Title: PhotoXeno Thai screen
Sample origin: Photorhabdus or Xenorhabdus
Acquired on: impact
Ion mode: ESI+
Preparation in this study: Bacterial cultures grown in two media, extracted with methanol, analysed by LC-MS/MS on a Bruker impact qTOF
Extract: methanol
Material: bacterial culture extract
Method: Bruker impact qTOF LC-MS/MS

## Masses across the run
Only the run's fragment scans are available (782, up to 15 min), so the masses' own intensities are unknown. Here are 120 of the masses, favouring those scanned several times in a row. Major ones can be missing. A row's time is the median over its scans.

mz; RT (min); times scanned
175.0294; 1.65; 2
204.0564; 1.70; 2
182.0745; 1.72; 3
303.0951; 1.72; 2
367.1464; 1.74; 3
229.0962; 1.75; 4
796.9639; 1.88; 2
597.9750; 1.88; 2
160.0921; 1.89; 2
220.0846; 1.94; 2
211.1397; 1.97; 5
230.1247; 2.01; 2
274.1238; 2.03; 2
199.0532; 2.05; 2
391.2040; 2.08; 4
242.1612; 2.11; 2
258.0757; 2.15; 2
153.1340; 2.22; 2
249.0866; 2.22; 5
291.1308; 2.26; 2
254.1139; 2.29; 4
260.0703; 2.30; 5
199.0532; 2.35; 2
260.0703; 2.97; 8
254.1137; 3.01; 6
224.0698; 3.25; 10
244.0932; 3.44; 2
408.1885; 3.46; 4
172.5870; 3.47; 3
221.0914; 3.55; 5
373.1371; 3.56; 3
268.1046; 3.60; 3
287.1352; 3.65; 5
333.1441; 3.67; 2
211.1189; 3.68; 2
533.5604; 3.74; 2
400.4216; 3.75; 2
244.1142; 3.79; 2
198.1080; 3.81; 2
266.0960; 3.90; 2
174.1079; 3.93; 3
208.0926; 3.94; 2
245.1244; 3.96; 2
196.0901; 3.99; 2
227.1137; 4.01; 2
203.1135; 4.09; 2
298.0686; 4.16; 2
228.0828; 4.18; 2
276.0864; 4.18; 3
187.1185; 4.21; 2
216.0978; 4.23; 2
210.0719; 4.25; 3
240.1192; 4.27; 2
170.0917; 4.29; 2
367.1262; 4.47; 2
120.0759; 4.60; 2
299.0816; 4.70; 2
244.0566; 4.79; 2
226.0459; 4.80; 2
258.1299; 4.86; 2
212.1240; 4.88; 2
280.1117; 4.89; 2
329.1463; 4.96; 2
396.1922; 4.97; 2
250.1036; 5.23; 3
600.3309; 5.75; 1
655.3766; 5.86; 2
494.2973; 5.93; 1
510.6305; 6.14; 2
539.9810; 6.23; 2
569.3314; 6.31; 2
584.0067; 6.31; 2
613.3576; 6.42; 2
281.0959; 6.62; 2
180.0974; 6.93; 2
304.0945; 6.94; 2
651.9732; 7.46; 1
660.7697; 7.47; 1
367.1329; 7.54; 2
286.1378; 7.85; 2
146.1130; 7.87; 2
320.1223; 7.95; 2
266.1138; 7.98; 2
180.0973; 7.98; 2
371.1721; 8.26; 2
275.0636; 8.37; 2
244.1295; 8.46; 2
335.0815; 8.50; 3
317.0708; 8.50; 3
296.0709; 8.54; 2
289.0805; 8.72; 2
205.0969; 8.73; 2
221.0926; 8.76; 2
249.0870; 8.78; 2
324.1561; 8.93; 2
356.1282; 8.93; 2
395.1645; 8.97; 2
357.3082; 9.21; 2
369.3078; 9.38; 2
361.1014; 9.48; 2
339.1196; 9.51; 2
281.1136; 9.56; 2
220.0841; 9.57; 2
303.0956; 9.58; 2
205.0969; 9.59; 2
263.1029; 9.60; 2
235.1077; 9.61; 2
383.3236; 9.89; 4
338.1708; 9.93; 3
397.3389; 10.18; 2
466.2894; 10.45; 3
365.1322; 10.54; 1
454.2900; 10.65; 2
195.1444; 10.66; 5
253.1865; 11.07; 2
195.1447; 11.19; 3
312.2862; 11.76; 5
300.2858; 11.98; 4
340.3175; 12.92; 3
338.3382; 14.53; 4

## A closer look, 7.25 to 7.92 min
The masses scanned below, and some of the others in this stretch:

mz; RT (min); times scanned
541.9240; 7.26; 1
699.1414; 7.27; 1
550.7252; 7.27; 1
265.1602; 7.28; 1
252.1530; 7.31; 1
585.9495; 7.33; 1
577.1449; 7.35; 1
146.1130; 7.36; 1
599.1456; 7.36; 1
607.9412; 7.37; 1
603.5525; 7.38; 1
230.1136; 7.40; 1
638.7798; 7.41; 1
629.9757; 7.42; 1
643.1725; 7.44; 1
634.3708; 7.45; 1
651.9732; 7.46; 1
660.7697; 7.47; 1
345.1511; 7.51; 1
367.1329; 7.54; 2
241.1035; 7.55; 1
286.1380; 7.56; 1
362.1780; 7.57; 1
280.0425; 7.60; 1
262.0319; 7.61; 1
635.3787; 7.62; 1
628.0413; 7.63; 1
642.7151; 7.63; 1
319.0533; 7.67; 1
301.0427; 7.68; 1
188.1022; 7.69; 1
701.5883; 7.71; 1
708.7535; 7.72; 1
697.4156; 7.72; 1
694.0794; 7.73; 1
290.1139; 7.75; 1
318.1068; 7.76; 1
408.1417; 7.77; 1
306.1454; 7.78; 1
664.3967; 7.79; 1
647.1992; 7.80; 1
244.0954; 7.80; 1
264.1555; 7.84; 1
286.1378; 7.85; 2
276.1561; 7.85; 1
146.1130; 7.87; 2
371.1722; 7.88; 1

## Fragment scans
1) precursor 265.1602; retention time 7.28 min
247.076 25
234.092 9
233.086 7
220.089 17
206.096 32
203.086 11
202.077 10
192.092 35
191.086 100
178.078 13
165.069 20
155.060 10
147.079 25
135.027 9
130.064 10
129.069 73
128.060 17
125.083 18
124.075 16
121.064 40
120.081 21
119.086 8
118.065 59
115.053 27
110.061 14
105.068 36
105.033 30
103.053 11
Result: No confident formula. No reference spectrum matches.

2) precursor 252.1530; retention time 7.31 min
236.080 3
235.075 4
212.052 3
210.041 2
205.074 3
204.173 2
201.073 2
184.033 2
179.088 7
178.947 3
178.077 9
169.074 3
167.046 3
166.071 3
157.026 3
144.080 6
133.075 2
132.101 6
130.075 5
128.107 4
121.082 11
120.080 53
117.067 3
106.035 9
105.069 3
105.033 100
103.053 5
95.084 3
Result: Formula candidates: C9H22N3O5+ 0.10. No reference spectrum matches.

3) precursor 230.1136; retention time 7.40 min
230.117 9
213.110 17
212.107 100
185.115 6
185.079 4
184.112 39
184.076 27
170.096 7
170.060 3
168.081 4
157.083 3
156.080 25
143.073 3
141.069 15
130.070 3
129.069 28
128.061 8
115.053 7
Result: Ion C14H16NO2+, likely [M+H]+ of C14H15NO2; structure open.
Fragment ions: 115.053: C9H7+ (C5H9NO2 lost); 129.069: C10H9+ (C4H7NO2 lost); 141.069: C11H9+ (C3H7NO2 lost); 156.080: C11H10N+ (C3H6O2 lost); 168.081: C12H10N+ (C2H6O2 lost); 170.096: C12H12N+ (C2H4O2 lost); 184.076: C12H10NO+ (C2H6O lost); 184.112: C13H14N+ (CH2O2 lost); 212.107: C14H14NO+ (H2O lost); 230.117: precursor

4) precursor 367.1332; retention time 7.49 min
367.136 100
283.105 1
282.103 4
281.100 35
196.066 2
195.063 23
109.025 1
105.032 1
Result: Ion formula C16H24NaO8+; adduct and structure open.

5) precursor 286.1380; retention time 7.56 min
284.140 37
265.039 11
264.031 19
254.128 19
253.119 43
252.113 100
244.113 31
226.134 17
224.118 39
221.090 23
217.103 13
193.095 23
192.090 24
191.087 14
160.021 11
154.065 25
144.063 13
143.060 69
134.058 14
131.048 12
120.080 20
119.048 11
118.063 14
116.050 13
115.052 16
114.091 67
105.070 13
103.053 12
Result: Best ion formula, uncertain: C17H20NO3+.
Fragment ions: 103.053: C8H7+ (C9H13NO3 lost); 105.070: C8H9+ (C9H11NO3 lost); 114.091: C6H12NO+ (C11H8O2 lost); 115.052: C9H7+ (C8H13NO3 lost); 116.050: C8H6N+ (C9H14O3 lost); 118.063: C8H8N+ (C9H12O3 lost); 119.048: C8H7O+ (C9H13NO2 lost); 120.080: C8H10N+ (C9H10O3 lost); 131.048: C9H7O+ (C8H13NO2 lost); 134.058: C8H8NO+ (C9H12O2 lost); 154.065: C11H8N+ (C6H12O3 lost)

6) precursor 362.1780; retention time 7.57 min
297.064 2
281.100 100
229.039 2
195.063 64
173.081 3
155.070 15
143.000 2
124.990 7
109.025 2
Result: Tentatively CC1CC(=O)OC(C)CC(=O)OC(C)CC(=O)OC(C)CC(=O)O1 (C16H24O8, [M+NH4]+). Another ion of the same compound would help confirm this.
Fragment ions: 155.070: C8H11O3+; 195.063: C10H11O4+; 281.100: C14H17O6+

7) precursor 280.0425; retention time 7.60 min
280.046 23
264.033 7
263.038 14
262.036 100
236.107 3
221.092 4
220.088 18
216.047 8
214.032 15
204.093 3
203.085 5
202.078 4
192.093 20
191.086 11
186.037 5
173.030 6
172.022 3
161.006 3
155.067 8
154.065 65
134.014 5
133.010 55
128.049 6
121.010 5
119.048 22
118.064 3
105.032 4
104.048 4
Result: Formula candidates: C13H14NO2S2+ 0.10. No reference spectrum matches.

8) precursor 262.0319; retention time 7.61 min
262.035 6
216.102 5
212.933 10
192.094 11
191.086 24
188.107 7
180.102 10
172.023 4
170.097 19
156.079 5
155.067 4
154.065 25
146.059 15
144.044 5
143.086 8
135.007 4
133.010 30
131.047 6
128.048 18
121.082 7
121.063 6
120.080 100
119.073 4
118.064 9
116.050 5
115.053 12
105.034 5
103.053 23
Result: Formula candidates: C13H12NOS2+ 0.27. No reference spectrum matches.

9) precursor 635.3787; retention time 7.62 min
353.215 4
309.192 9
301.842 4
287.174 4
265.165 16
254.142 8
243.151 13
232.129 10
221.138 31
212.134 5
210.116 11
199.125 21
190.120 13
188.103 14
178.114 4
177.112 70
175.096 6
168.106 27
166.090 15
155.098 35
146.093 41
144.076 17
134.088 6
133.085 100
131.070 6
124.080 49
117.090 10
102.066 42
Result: Likely HO-PEG14-OH, OCCOCCOCCOCCOCCOCCOCCOCCOCCOCCOCCOCCOCCOCCO or a close isomer (C28H58O15, [M+H]+).
Fragment ions: 117.090: C6H13O2+; 131.070: C6H11O3+; 133.085: C6H13O3+; 175.096: C8H15O4+; 177.112: C8H17O4+; 221.138: C10H21O5+; 265.165: C12H25O6+; 309.192: C14H29O7+; 353.215: C16H33O8+
Ranked candidates for C28H58O15 [M+H]+: HO-PEG14-OH, OCCOCCOCCOCCOCCOCCOCCOCCOCCOCCOCCOCCOCCOCCO 0.43; none of these 0.57

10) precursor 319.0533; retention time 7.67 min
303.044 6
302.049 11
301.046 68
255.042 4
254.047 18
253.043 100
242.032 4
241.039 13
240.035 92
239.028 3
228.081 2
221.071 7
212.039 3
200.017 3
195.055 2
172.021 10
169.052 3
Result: Formula candidates: C9H16N2NaO7S+ 0.34. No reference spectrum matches.

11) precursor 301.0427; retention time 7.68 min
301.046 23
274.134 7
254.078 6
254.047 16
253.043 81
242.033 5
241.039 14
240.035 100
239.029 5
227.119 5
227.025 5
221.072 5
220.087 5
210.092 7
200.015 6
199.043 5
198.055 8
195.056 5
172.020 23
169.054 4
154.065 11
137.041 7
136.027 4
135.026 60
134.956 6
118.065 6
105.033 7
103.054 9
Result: No confident formula. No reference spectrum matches.

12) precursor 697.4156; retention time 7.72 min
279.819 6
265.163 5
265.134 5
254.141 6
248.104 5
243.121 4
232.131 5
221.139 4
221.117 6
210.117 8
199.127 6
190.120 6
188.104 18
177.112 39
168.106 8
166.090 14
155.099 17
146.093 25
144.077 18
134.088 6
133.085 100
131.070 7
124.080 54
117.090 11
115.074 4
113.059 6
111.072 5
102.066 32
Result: Best ion formula, uncertain: C30H65O17+. Another ion of the same compound would help confirm this.
Fragment ions: 113.059: C6H9O2+; 115.074: C6H11O2+; 117.090: C6H13O2+; 131.070: C6H11O3+; 133.085: C6H13O3+; 177.112: C8H17O4+; 221.117: C13H17O3+; 221.139: C10H21O5+; 243.121: C12H19O5+; 265.163: C12H25O6+

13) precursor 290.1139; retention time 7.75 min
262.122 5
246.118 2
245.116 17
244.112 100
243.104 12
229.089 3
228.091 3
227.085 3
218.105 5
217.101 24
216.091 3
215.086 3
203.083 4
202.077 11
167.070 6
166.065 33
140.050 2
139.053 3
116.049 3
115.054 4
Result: Reads as calcium adduct ion (CaC15H22O3+).

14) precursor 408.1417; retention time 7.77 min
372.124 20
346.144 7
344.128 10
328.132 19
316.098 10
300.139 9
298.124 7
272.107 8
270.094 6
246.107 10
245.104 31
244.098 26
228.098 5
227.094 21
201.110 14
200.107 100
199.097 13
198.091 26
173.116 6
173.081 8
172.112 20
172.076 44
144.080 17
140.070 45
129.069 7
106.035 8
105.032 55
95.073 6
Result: Ion C23H22NO6+, likely [M+H]+ of C23H21NO6; structure open.
Fragment ions: 105.032: C7H5O+; 129.069: C10H9+; 140.070: C7H10NO2+; 172.076: C11H10NO+; 172.112: C12H14N+; 198.091: C13H12NO+; 200.107: C13H14NO+; 244.098: C14H14NO3+ (C9H8O3 lost); 270.094: C12H16NO6+ (C11H6 lost); 272.107: C19H14NO+ (C4H8O5 lost); 300.139: C21H18NO+ (C2H4O5 lost); 316.098: C20H14NO3+ (C3H8O3 lost); 328.132: C22H18NO2+ (CH4O4 lost); 344.128: C22H18NO3+ (CH2O2 + H2O lost); 346.144: C22H20NO3+ (CH2O3 lost); 372.124: C23H18NO4+ (2 H2O lost)

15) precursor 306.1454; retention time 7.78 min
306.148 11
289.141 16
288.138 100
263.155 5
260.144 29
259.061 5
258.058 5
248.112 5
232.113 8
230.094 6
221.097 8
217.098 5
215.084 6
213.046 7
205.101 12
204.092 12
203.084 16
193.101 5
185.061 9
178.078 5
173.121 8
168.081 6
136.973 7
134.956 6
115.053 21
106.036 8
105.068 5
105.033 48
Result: Formula candidates: C20H20NO2+ 0.90; C12H24N3O4S+ 0.09. If right, neutral C20H19NO2, [M+H]+. Assuming C20H20NO2+: assigned product ions: 288.138 C20H18NO+, 260.144 C19H18N+, 232.113 C17H14N+, 230.094 C17H12N+, 221.097 C16H13O+, 217.098 C17H13+, 215.084 C17H11+, 205.101 C16H13+, 203.084 C16H11+, 193.101 C15H13+, 168.081 C12H10N+, 115.053 C9H7+, 105.068 C8H9+, 105.033 C7H5O+. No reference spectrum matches.

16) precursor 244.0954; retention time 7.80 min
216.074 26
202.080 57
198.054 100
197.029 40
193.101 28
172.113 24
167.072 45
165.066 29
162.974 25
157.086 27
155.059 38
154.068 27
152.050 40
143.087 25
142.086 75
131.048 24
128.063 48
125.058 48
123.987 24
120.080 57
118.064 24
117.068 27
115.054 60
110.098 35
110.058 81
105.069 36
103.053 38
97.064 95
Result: Mass differences fit C2H6O to 198.054, C5H7NO3 to 115.054. Formula candidates: C14H14NO3+ 0.80. If right, neutral C14H13NO3, [M+H]+. Assuming C14H14NO3+: peaks explained: 198.054 C12H8NO2+, 172.113 C12H14N+, 152.050 C11H6N+, 131.048 C9H7O+, 125.058 C7H9O2+, 120.080 C8H10N+, 118.064 C8H8N+, 117.068 C9H9+, 115.054 C9H7+, 110.058 C6H8NO+, 105.069 C8H9+, 103.053 C8H7+, 97.064 C6H9O+. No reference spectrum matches.

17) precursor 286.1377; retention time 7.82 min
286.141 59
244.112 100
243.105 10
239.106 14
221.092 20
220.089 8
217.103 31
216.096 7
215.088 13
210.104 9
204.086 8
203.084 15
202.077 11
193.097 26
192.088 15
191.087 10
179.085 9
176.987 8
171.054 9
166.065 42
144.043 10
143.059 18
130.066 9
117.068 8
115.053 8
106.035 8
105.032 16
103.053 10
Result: Best ion formula, uncertain: C15H21NNaO3+. Another ion of the same compound would help confirm this.

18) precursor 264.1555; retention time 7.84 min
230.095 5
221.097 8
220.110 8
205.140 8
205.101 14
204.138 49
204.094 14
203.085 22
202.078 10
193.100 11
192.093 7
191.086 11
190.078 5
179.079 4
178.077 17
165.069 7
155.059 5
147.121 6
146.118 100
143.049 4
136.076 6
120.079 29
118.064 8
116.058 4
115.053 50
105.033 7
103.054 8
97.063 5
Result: Ion C15H22NO3+, likely [M+H]+ of C15H21NO3; structure open. This scan alone may not settle the call.
Fragment ions: 97.063: C6H9O+ (C9H13NO2 lost); 103.054: C8H7+ (C7H15NO3 lost); 105.033: C7H5O+ (C8H17NO2 lost); 115.053: C9H7+ (C6H15NO3 lost); 118.064: C8H8N+ (C7H14O3 lost); 120.079: C8H10N+ (C7H12O3 lost); 136.076: C8H10NO+ (C7H12O2 lost); 146.118: C7H16NO2+ (C8H6O lost); 165.069: C13H9+; 193.100: C15H13+; 204.138: C13H18NO+ (C2H4O2 lost)

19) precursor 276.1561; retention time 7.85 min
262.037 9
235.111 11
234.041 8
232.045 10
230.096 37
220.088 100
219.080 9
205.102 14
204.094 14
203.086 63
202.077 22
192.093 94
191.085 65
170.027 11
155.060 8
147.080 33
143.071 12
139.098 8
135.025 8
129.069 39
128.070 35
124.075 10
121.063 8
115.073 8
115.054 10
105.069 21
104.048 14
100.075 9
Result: Best ion formula, uncertain: C16H22NO3+. This scan alone may not settle the call.
Fragment ions: 100.075: C5H10NO+ (C11H12O2 lost); 104.048: C7H6N+ (C9H16O3 lost); 105.069: C8H9+ (C8H13NO3 lost); 115.054: C9H7+ (C7H15NO3 lost); 115.073: C6H11O2+ (C10H11NO lost); 121.063: C8H9O+ (C8H13NO2 lost); 124.075: C7H10NO+ (C9H12O2 lost); 128.070: C6H10NO2+ (C10H12O lost); 129.069: C10H9+ (C6H13NO3 lost); 147.080: C10H11O+ (C6H11NO2 lost); 191.085: C15H11+

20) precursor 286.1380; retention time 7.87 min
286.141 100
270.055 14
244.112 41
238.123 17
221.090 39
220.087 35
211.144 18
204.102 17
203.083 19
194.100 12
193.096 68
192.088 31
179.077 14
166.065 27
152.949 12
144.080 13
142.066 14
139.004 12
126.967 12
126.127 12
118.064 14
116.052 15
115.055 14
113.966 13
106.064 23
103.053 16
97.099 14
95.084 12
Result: Elutes with scan 18, and together they fit one molecule, C15H21NO3, as [M+H]+ there and [M+Na]+ here. That would make the ion C15H21NNaO3+.
Fragment ions: 97.099: C7H13+ (C8H8NNaO3 lost); 103.053: C8H7+ (C7H14NNaO3 lost); 106.064: C7H8N+ (C8H13NaO3 lost); 115.055: C9H7+ (C6H14NNaO3 lost); 126.127: C8H16N+ (C7H5NaO3 lost); 142.066: C10H8N+; 166.065: C12H8N+; 204.102: C12H14NO2+ (C3H7NaO lost); 286.141: precursor

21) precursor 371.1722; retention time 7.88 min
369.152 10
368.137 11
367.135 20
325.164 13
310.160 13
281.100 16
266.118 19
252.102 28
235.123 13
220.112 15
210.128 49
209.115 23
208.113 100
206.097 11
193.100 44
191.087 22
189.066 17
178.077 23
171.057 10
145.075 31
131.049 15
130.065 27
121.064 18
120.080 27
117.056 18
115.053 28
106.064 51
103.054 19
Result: Mass differences fit CH2O2 to 325.164. Formula candidates: C19H23N4O4+ 0.09. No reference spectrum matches.

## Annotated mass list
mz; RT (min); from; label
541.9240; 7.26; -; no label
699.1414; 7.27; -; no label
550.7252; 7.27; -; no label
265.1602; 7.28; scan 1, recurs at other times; no label (perhaps background, or a peak's tail)
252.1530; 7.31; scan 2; no label
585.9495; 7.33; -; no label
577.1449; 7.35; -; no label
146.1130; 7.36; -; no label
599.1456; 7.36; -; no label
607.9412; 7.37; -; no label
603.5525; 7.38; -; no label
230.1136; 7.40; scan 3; probably C14H15NO2 [M+H]+
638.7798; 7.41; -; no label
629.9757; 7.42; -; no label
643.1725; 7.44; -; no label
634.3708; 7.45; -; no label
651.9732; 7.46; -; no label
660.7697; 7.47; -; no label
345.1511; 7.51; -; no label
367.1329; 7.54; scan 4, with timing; probably [M+Na]+ of the molecule that gives 362.1780 (tentatively CC1CC(=O)OC(C)CC(=O)OC(C)CC(=O)OC(C)CC(=O)O1)
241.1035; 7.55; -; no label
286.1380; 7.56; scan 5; tentatively C17H20NO3+
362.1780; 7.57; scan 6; tentatively CC1CC(=O)OC(C)CC(=O)OC(C)CC(=O)OC(C)CC(=O)O1, C16H24O8 [M+NH4]+
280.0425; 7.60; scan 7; no label
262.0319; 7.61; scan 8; no label
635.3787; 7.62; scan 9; likely HO-PEG14-OH or an isomer, C28H58O15 [M+H]+, usually a lab contaminant
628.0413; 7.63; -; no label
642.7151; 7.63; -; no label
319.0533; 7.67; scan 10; no label
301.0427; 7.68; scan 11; no label
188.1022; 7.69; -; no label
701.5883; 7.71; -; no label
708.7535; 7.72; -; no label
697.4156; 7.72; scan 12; tentatively C30H65O17+
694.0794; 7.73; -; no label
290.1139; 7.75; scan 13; probably a calcium adduct ion
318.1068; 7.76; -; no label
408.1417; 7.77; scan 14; probably C23H21NO6 [M+H]+
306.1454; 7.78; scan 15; no label
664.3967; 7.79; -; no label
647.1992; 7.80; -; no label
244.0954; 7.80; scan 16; no label
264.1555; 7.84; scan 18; probably C15H21NO3 [M+H]+
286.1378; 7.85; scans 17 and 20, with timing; probably [M+Na]+ of the molecule that gives 264.1555 (C15H21NO3)
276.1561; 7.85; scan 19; tentatively C16H22NO3+
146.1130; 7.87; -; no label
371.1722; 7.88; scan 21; no label

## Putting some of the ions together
- At 7.57 min, 2 masses probably come from one molecule, tentatively CC1CC(=O)OC(C)CC(=O)OC(C)CC(=O)OC(C)CC(=O)O1 (C16H24O8): 362.1780 [M+NH4]+ and 367.1329 [M+Na]+.
- At 7.84 min, 2 masses probably come from one molecule, C15H21NO3: 264.1555 [M+H]+ and 286.1378 [M+Na]+.